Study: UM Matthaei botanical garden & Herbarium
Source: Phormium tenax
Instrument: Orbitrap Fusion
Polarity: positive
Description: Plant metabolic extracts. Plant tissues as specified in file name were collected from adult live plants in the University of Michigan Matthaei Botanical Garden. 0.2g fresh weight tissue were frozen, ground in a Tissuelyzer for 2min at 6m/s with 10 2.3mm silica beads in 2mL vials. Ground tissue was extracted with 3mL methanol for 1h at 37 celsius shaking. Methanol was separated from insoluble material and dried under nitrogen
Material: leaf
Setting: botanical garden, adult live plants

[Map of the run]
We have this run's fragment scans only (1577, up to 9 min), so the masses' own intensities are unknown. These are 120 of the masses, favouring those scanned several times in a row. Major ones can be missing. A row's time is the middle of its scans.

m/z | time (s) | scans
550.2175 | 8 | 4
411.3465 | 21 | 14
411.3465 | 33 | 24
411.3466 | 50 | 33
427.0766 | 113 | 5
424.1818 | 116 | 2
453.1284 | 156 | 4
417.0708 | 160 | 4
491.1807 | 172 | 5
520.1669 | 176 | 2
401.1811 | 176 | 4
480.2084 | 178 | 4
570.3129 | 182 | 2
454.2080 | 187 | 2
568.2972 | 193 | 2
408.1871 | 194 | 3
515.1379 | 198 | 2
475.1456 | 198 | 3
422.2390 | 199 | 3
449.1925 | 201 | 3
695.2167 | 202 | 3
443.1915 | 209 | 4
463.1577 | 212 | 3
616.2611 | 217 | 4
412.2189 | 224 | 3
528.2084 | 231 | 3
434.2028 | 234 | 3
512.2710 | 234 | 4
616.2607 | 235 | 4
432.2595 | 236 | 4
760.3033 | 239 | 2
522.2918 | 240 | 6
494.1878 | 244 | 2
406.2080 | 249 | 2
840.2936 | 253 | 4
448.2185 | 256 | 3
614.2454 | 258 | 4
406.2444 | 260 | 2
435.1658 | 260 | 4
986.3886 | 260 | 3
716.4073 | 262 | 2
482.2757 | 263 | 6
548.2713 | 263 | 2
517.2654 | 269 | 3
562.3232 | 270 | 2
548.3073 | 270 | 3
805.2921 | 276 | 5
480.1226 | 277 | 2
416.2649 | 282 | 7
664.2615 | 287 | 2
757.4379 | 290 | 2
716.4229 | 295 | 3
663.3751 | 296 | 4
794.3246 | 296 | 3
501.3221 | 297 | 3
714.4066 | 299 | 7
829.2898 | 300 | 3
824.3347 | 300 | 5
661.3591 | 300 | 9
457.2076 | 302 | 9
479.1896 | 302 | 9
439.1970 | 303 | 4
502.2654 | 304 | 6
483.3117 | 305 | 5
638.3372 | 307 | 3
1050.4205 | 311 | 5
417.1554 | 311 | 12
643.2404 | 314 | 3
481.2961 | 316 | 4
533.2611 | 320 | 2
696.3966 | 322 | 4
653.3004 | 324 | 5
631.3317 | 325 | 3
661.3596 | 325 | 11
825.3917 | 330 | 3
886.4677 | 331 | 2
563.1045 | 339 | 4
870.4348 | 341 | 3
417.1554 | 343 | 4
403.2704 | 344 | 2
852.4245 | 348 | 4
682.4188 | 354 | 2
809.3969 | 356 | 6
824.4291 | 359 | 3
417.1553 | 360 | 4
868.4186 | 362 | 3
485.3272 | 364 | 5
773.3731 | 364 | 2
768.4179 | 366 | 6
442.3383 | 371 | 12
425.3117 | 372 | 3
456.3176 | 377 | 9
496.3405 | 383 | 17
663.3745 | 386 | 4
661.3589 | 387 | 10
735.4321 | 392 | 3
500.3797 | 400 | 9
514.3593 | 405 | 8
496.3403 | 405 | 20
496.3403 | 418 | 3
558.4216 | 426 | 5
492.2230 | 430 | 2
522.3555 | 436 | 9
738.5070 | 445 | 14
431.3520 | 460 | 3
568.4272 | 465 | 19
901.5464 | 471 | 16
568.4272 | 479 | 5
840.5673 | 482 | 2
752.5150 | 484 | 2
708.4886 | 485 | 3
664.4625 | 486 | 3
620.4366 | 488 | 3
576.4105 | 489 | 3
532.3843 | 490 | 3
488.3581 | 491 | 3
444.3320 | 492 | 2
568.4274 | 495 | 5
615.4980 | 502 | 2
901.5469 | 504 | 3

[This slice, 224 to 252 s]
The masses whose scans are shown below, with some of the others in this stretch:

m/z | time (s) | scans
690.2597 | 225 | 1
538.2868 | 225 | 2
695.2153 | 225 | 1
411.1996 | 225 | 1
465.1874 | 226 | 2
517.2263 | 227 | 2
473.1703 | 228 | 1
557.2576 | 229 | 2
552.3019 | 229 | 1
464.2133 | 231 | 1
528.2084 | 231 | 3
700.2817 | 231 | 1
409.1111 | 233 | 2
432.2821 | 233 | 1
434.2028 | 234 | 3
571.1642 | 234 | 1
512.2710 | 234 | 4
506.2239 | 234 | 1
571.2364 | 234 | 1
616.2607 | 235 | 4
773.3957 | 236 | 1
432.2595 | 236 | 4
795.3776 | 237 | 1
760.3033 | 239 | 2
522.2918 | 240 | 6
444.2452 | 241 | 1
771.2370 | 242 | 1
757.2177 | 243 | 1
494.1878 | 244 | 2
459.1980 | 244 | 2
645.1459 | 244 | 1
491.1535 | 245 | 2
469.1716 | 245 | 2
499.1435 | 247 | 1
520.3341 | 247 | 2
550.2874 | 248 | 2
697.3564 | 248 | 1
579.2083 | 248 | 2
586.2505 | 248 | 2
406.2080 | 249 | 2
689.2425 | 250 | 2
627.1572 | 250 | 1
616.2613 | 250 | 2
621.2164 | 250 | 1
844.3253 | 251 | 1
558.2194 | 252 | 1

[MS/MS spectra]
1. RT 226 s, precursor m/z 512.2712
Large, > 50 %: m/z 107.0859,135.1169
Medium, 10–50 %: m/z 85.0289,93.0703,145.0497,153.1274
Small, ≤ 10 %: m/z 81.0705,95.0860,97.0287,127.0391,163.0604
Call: Ion C22H42NO12+, likely [M+NH4]+ of C22H38O12; structure open. Likely class: Prenol lipids.
Peak assignments:
- 85.0289 C4H5O2+
- 93.0703 C7H9+
- 95.0860 C7H11+
- 97.0287 C5H5O2+
- 107.0859 C8H11+
- 127.0391 C6H7O3+
- 135.1169 C10H15+
- 145.0497 C6H9O4+
- 153.1274 C10H17O+
- 163.0604 C6H11O5+

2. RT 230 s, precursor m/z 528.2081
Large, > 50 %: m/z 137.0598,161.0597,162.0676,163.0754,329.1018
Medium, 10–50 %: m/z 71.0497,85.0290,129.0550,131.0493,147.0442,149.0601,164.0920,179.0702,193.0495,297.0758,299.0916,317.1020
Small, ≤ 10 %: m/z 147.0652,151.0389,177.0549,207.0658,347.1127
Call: Ion C24H34NO12+, likely [M+NH4]+ of C24H30O12; structure open. Likely class: Lignan glycosides.
Ranked candidates for C24H30O12 [M+NH4]+:
- COc1cc(C(=O)O)ccc1OC(CO)C(O)c1ccc(OC2OC(C)C(O)C(O)C2O)c(OC)c1 (in silico) 10%
- other 90%
Peak assignments:
- 71.0497 C4H7O+
- 85.0290 C4H5O2+
- 129.0550 C6H9O3+
- 131.0493 C9H7O+
- 137.0598 C8H9O2+
- 147.0442 C9H7O2+
- 147.0652 C6H11O4+
- 149.0601 C9H9O2+
- 151.0389 C8H7O3+
- 161.0597 C10H9O2+
- 162.0676 C10H10O2+•
- 163.0754 C10H11O2+
- 164.0920 C6H14NO4+
- 177.0549 C10H9O3+
- 179.0702 C10H11O3+
- 193.0495 C10H9O4+
- 207.0658 C11H11O4+
- 317.1020 C17H17O6+
- 347.1127 C18H19O7+

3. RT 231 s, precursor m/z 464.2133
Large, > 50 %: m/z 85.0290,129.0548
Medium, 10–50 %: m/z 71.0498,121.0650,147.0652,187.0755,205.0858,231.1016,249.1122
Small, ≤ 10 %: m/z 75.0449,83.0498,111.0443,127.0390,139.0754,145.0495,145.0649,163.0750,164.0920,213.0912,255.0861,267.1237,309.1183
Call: Ion C20H34NO11+, likely [M+NH4]+ of C20H30O11; structure open. Likely class: Organooxygen compounds.
Ranked candidates for C20H30O11 [M+NH4]+:
- crosatoside B, CC1OC(OC2C(OCCc3ccc(O)cc3)OC(CO)C(O)C2O)C(O)C(O)C1O 8%
- CC1OC(OCC2OC(Oc3ccc(CCO)cc3)C(O)C(O)C2O)C(O)C(O)C1O 7%
- CC1OC(OCC2OC(OCCc3ccc(O)cc3)C(O)C(O)C2O)C(O)C(O)C1O 5%
- other 80%
Peak assignments:
- 71.0498 C4H7O+
- 75.0449 C3H7O2+
- 83.0498 C5H7O+
- 85.0290 C4H5O2+
- 111.0443 C6H7O2+
- 121.0650 C8H9O+
- 127.0390 C6H7O3+
- 129.0548 C6H9O3+
- 139.0754 C8H11O2+
- 145.0495 C6H9O4+
- 145.0649 C10H9O+
- 147.0652 C6H11O4+
- 163.0750 C10H11O2+
- 164.0920 C6H14NO4+
- 187.0755 C12H11O2+
- 205.0858 C12H13O3+
- 231.1016 C14H15O3+
- 249.1122 C14H17O4+
- 267.1237 C14H19O5+

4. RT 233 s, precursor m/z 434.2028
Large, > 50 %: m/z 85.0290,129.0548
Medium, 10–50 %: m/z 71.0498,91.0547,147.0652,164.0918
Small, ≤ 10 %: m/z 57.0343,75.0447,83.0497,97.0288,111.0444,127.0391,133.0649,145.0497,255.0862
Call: Ion C19H32NO10+, likely [M+NH4]+ of C19H28O10; structure open. Likely class: Organooxygen compounds.
Ranked candidates for C19H28O10 [M+NH4]+:
- hydrangeifolin I, CC1OC(OCC2OC(OCc3ccccc3)C(O)C(O)C2O)C(O)C(O)C1O 15%
- CC1OC(OC2C(OCc3ccccc3)OC(CO)C(O)C2O)C(O)C(O)C1O 12%
- other 73%
Peak assignments:
- 57.0343 C3H5O+
- 71.0498 C4H7O+
- 75.0447 C3H7O2+
- 83.0497 C5H7O+
- 85.0290 C4H5O2+
- 91.0547 C7H7+
- 97.0288 C5H5O2+
- 111.0444 C6H7O2+
- 127.0391 C6H7O3+
- 129.0548 C6H9O3+
- 145.0497 C6H9O4+
- 147.0652 C6H11O4+
- 164.0918 C6H14NO4+

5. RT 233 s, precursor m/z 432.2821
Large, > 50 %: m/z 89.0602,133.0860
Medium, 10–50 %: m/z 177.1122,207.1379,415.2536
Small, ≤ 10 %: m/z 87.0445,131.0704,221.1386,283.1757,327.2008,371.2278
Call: [M+NH4]+ of C18H38O10, probably Nonaethylene glycol, OCCOCCOCCOCCOCCOCCOCCOCCOCCO. Likely class: Organooxygen compounds.
Ranked candidates for C18H38O10 [M+NH4]+:
- Nonaethylene glycol, OCCOCCOCCOCCOCCOCCOCCOCCOCCO 87%
- other 13%
Peak assignments:
- 87.0445 C4H7O2+
- 89.0602 C4H9O2+ (piece *CCOCCO)
- 133.0860 C6H13O3+ (piece *CCOCCOCCO)
- 177.1122 C8H17O4+ (piece *CCOCCOCCOCCO)
- 207.1379 C13H19O2+
- 221.1386 C10H21O5+ (piece *CCOCCOCCOCCOCCO)
- 371.2278 C16H35O9+ (piece *OCCOCCOCCOCCOCCOCCOCCOCCO)
- 415.2536 C18H39O10+ loss of NH3

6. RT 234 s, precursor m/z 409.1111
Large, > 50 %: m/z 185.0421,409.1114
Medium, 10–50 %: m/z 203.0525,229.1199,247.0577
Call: Tentatively Sinapoylhexoside, COc1cc(C=CC(=O)OC2OC(CO)C(O)C(O)C2O)cc(OC)c1O or a related isomer (C17H22O10, [M+Na]+).
Ranked candidates for C17H22O10 [M+Na]+:
- Sinapoylhexoside, COc1cc(C=CC(=O)OC2OC(CO)C(O)C(O)C2O)cc(OC)c1O 12%
- Sinapic acid O-glucoside, COc1cc(C=CC(=O)O)cc(OC)c1OC1OC(CO)C(O)C(O)C1O 7%
- other 81%
Peak assignments:
- 185.0421 C6H10NaO5+
- 203.0525 C6H12NaO6+
- 229.1199 C13H18NaO2+
- 247.0577 C11H12NaO5+
- 409.1114 C17H22NaO10+ (precursor)

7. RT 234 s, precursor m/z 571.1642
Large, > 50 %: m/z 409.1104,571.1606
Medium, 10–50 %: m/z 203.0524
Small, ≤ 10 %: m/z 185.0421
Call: [M+Na]+ of C23H32O15; probably Sibiricose A6, COc1cc(C=CC(=O)OC2C(O)C(CO)OC2(CO)OC2OC(CO)C(O)C(O)C2O)cc(OC)c1O or a near isomer.
Peak assignments:
- 185.0421 C6H10NaO5+
- 203.0524 C6H12NaO6+
- 409.1104 C17H22NaO10+
- 571.1606 C23H32NaO15+ (precursor)

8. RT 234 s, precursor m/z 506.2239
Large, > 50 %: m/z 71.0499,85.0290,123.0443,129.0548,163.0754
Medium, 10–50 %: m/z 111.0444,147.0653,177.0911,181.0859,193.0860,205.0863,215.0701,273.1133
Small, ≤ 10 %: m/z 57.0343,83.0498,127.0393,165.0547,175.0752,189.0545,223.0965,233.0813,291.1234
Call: Tentatively C=CCc1cc(OC)c(O)c(OC2OC(COC3OC(C)C(O)C(O)C3O)C(O)C(O)C2O)c1 or a related isomer (C22H32O12, [M+NH4]+). Likely class: Organooxygen compounds.
Ranked candidates for C22H32O12 [M+NH4]+:
- C=CCc1cc(OC)c(O)c(OC2OC(COC3OC(C)C(O)C(O)C3O)C(O)C(O)C2O)c1 16%
- COc1cc(C=CCO)ccc1OC1OC(COC2OC(C)C(O)C(O)C2O)C(O)C(O)C1O 3%
- other 81%
Peak assignments:
- 57.0343 C3H5O+
- 71.0499 C4H7O+
- 83.0498 C5H7O+
- 85.0290 C4H5O2+
- 111.0444 C6H7O2+
- 123.0443 C7H7O2+
- 127.0393 C6H7O3+
- 129.0548 C6H9O3+
- 147.0653 C6H11O4+
- 163.0754 C10H11O2+
- 165.0547 C9H9O3+
- 175.0752 C11H11O2+
- 177.0911 C11H13O2+
- 181.0859 C10H13O3+
- 189.0545 C11H9O3+
- 193.0860 C11H13O3+
- 205.0863 C12H13O3+
- 215.0701 C13H11O3+
- 223.0965 C12H15O4+
- 233.0813 C13H13O4+
- 273.1133 C16H17O4+

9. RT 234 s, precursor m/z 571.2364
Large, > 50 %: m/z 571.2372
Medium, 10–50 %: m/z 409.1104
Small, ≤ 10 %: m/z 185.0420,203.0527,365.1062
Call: Ion formula probably C25H40NaO13+.
Peak assignments:
- 185.0420 C6H10NaO5+
- 203.0527 C6H12NaO6+
- 409.1104 C17H22NaO10+
- 571.2372 C25H40NaO13+ (precursor)

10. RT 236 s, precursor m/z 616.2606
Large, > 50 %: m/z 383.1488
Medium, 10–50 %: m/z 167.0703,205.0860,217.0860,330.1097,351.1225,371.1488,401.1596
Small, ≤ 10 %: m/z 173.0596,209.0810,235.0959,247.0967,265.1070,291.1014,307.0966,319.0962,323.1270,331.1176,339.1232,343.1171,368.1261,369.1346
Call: Ion C28H42NO14+, likely [M+NH4]+ of C28H38O14; structure open. Much of the strong signal is not assigned to this ion.

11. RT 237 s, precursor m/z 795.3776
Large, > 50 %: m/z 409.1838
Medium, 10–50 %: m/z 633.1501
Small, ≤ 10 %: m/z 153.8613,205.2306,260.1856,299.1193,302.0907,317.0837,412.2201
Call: Ion formula probably C38H60NaO16+.
Peak assignments:
- 317.0837 C11H18NaO9+
- 409.1838 C19H30NaO8+

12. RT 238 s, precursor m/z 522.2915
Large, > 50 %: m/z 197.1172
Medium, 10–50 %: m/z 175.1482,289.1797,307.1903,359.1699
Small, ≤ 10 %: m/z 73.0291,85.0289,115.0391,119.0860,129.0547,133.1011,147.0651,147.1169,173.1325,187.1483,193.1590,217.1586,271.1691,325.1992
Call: Ion C24H44NO11+, likely [M+NH4]+ of C24H40O11; structure open.
Peak assignments:
- 85.0289 C4H5O2+
- 133.1011 C10H13+
- 147.0651 C6H11O4+
- 147.1169 C11H15+
- 173.1325 C13H17+
- 175.1482 C13H19+
- 187.1483 C14H19+
- 193.1590 C13H21O+
- 197.1172 C11H17O3+
- 271.1691 C18H23O2+
- 359.1699 C17H27O8+

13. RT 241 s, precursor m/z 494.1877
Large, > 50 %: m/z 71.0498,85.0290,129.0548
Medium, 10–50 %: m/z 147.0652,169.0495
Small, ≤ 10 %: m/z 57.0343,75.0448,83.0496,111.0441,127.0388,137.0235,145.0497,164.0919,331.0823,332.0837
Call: Tentatively COc1cc(C(=O)O)ccc1OC1OC(CO)C(O)C(O)C1OC1OC(C)C(O)C(O)C1O or a related isomer (C20H28O13, [M+NH4]+). Likely class: Tannins.
Peak assignments:
- 57.0343 C3H5O+
- 71.0498 C4H7O+
- 75.0448 C3H7O2+
- 83.0496 C5H7O+
- 85.0290 C4H5O2+
- 111.0441 C6H7O2+
- 127.0388 C6H7O3+
- 129.0548 C6H9O3+
- 145.0497 C6H9O4+
- 147.0652 C6H11O4+
- 164.0919 C6H14NO4+
- 169.0495 C8H9O4+
- 332.0837 C9H18NO12+

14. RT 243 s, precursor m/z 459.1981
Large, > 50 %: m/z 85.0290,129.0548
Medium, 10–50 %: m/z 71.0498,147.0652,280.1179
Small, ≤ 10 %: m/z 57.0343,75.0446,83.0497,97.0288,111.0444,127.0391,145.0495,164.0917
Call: Ion C20H31N2O10+, likely [M+NH4]+ of C20H27NO10; structure open. Likely class: Organooxygen compounds.
Ranked candidates for C20H27NO10 [M+NH4]+:
- CC1OC(OC2C(OC(C#N)c3ccccc3)OC(CO)C(O)C2O)C(O)C(O)C1O (in silico) 9%
- Mandelonitrile rutinoside, CC1OC(OCC2OC(OC(C#N)c3ccccc3)C(O)C(O)C2O)C(O)C(O)C1O 8%
- CC1OC(OCC2OC(Oc3ccc(CC#N)cc3)C(O)C(O)C2O)C(O)C(O)C1O (in silico) 4%
- other 79%
Peak assignments:
- 57.0343 C3H5O+
- 71.0498 C4H7O+
- 75.0446 C3H7O2+
- 83.0497 C5H7O+
- 85.0290 C4H5O2+
- 111.0444 C6H7O2+
- 127.0391 C6H7O3+
- 129.0548 C6H9O3+
- 145.0495 C6H9O4+
- 147.0652 C6H11O4+
- 164.0917 C6H14NO4+
- 280.1179 C14H18NO5+

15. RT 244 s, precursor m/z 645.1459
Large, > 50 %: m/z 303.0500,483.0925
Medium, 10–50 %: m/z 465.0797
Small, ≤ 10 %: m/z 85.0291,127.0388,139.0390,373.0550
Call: Ion C30H29O16+, likely [M+H]+ of C30H28O16; structure open.
Peak assignments:
- 85.0291 C4H5O2+
- 139.0390 C7H7O3+
- 303.0500 C15H11O7+
- 483.0925 C24H19O11+

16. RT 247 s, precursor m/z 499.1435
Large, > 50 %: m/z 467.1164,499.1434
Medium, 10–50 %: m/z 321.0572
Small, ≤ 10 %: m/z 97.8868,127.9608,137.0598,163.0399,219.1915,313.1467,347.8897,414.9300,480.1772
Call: Elutes with scan 13, and the two masses fit one molecule, C20H28O13, as [M+NH4]+ there and [M+Na]+ here. So this ion is probably C20H28NaO13+.
Peak assignments:
- 137.0598 C8H9O2+
- 163.0399 C9H7O3+
- 321.0572 C13H14NaO8+
- 467.1164 C19H24NaO12+ loss of CH4O
- 499.1434 C20H28NaO13+ (precursor)

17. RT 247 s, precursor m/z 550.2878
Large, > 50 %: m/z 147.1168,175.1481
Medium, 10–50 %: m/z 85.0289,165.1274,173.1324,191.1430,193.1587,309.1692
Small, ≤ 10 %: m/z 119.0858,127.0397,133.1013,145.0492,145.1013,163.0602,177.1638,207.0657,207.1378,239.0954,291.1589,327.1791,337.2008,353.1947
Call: Ion formula probably C25H44NO12+. This scan alone may not settle the call.
Peak assignments:
- 85.0289 C4H5O2+
- 119.0858 C9H11+
- 127.0397 C6H7O3+
- 145.0492 C6H9O4+
- 145.1013 C11H13+
- 147.1168 C11H15+
- 165.1274 C11H17O+
- 173.1324 C13H17+
- 175.1481 C13H19+
- 177.1638 C13H21+
- 191.1430 C13H19O+
- 193.1587 C13H21O+
- 207.1378 C13H19O2+
- 291.1589 C17H23O4+
- 309.1692 C17H25O5+
- 337.2008 C19H29O5+
- 353.1947 C19H29O6+

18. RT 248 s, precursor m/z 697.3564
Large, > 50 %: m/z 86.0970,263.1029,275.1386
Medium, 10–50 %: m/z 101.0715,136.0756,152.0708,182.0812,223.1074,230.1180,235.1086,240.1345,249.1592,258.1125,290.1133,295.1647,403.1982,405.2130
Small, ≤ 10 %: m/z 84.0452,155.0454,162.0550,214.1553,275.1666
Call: Ion formula probably C35H49N6O9+.
Peak assignments:
- 84.0452 C4H6NO+
- 86.0970 C5H12N+
- 101.0715 C4H9N2O+
- 136.0756 C8H10NO+
- 152.0708 C8H10NO2+
- 155.0454 C6H7N2O3+
- 162.0550 C9H8NO2+
- 182.0812 C9H12NO3+
- 214.1553 C10H20N3O2+
- 223.1074 C11H15N2O3+
- 230.1180 C14H16NO2+
- 235.1086 C12H15N2O3+
- 240.1345 C11H18N3O3+
- 249.1592 C14H21N2O2+
- 258.1125 C15H16NO3+
- 263.1029 C13H15N2O4+
- 275.1386 C15H19N2O3+
- 290.1133 C14H16N3O4+
- 295.1647 C15H23N2O4+
- 403.1982 C20H27N4O5+

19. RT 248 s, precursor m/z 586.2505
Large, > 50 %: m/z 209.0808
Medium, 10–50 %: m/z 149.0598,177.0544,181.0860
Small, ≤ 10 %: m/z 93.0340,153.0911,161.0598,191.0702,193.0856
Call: Tentatively Citrusin B, COc1cc(C(O)C(CO)Oc2c(OC)cc(C=CCO)cc2OC)ccc1OC1OC(CO)C(O)C(O)C1O or a related isomer (C27H36O13, [M+NH4]+).
Ranked candidates for C27H36O13 [M+NH4]+:
- Citrusin B, COc1cc(C(O)C(CO)Oc2c(OC)cc(C=CCO)cc2OC)ccc1OC1OC(CO)C(O)C(O)C1O 30%
- Guaiacylglycerol beta-sinapyl ether 7-O-glucoside, COc1cc(C(OC2OC(CO)C(O)C(O)C2O)C(CO)Oc2c(OC)cc(C=CCO)cc2OC)ccc1O 11%
- COc1cc(C(O)C(CO)Oc2c(OC)cc(C=CCOC3OC(CO)C(O)C(O)C3O)cc2OC)ccc1O 3%
- other 56%
Peak assignments:
- 93.0340 C6H5O+
- 149.0598 C9H9O2+
- 153.0911 C9H13O2+
- 161.0598 C10H9O2+
- 177.0544 C10H9O3+
- 181.0860 C10H13O3+
- 191.0702 C11H11O3+
- 193.0856 C11H13O3+
- 209.0808 C11H13O4+

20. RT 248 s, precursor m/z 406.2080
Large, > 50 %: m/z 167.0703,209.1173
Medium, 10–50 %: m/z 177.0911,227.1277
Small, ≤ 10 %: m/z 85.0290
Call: Ion C18H32NO9+, likely [M+NH4]+ of C18H28O9; structure open.
Peak assignments:
- 167.0703 C9H11O3+
- 177.0911 C11H13O2+
- 209.1173 C12H17O3+
- 227.1277 C12H19O4+

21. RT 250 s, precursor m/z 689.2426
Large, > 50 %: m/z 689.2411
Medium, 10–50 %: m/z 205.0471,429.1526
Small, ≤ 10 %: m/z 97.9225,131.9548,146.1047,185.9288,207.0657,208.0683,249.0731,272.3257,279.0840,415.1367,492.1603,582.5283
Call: Ion C32H42NaO15+, likely [M+Na]+ of C32H42O15; structure open.
Ranked candidates for C32H42O15 [M+Na]+:
- COc1cc(C(O)C(CO)Oc2c(OC)cc(C(O)C(CO)Oc3c(OC)cc(C(O)C(O)CO)cc3OC)cc2OC)ccc1O (in silico) 13%
- other 87%
Peak assignments:
- 205.0471 C9H10NaO4+
- 207.0657 C11H11O4+
- 249.0731 C11H14NaO5+
- 279.0840 C12H16NaO6+
- 415.1367 C20H24NaO8+
- 429.1526 C21H26NaO8+
- 492.1603 C22H29NaO11+•
- 689.2411 C32H42NaO15+ (precursor)

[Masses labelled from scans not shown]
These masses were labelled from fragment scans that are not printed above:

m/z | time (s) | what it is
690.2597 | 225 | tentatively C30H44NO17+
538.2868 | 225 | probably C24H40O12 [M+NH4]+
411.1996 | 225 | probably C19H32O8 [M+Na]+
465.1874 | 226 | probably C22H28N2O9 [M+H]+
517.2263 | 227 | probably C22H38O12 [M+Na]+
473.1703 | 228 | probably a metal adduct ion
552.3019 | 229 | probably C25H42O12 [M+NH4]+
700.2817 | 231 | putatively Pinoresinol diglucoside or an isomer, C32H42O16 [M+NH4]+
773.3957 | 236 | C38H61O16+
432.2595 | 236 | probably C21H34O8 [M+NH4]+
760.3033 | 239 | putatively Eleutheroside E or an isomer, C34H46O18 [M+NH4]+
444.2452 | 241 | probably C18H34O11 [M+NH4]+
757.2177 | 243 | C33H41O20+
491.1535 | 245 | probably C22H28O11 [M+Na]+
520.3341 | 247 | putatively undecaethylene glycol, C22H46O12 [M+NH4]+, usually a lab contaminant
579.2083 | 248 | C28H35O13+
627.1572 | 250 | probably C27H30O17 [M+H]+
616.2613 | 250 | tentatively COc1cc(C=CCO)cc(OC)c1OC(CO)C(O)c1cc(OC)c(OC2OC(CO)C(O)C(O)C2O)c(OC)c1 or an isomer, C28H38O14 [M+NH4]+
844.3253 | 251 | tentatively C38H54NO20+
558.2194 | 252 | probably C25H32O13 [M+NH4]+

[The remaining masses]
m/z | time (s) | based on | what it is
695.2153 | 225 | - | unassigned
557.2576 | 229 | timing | probably [M+Na]+ of the molecule that gives 552.3019 (C25H42O12)
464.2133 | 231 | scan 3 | probably C20H30O11 [M+NH4]+
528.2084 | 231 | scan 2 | probably C24H30O12 [M+NH4]+
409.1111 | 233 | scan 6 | tentatively Sinapoylhexoside or an isomer, C17H22O10 [M+Na]+
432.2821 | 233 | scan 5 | likely Nonaethylene glycol, C18H38O10 [M+NH4]+, usually a lab contaminant
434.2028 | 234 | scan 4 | probably C19H28O10 [M+NH4]+
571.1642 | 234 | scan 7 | likely Sibiricose A6 or an isomer, C23H32O15 [M+Na]+
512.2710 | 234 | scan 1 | probably C22H38O12 [M+NH4]+
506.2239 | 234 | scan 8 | tentatively C=CCc1cc(OC)c(O)c(OC2OC(COC3OC(C)C(O)C(O)C3O)C(O)C(O)C2O)c1 or an isomer, C22H32O12 [M+NH4]+
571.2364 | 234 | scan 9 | tentatively C25H40NaO13+
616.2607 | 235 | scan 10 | probably C28H38O14 [M+NH4]+ (the spectrum may be mixed)
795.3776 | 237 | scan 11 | tentatively C38H60NaO16+
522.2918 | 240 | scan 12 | probably C24H40O11 [M+NH4]+
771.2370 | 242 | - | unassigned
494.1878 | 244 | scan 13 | tentatively COc1cc(C(=O)O)ccc1OC1OC(CO)C(O)C(O)C1OC1OC(C)C(O)C(O)C1O or an isomer, C20H28O13 [M+NH4]+
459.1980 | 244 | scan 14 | probably C20H27NO10 [M+NH4]+
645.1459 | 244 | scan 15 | probably C30H28O16 [M+H]+
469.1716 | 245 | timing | probably [M+H]+ of the molecule that gives 491.1535 (C22H28O11)
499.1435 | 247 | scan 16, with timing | probably [M+Na]+ of the molecule that gives 494.1878 (C20H28O13)
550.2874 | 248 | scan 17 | tentatively C25H44NO12+
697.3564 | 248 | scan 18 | tentatively C35H49N6O9+
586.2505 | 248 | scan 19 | tentatively Citrusin B or an isomer, C27H36O13 [M+NH4]+
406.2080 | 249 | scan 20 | probably C18H28O9 [M+NH4]+
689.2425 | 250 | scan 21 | probably C32H42O15 [M+Na]+
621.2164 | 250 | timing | probably [M+Na]+ of the molecule that gives 616.2613 (C28H38O14)

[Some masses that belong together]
- At 229 s, 2 masses probably come from one molecule, C25H42O12: 552.3019 [M+NH4]+ and 557.2576 [M+Na]+.
- At 244 s, 2 masses probably come from one molecule, tentatively COc1cc(C(=O)O)ccc1OC1OC(CO)C(O)C(O)C1OC1OC(C)C(O)C(O)C1O or an isomer (C20H28O13): 494.1878 [M+NH4]+ and 499.1435 [M+Na]+.
- At 245 s, 2 masses probably come from one molecule, C22H28O11: 491.1535 [M+Na]+ and 469.1716 [M+H]+.
- At 250 s, 2 masses probably come from one molecule, tentatively COc1cc(C=CCO)cc(OC)c1OC(CO)C(O)c1cc(OC)c(OC2OC(CO)C(O)C(O)C2O)c(OC)c1 or an isomer (C28H38O14): 616.2613 [M+NH4]+ and 621.2164 [M+Na]+.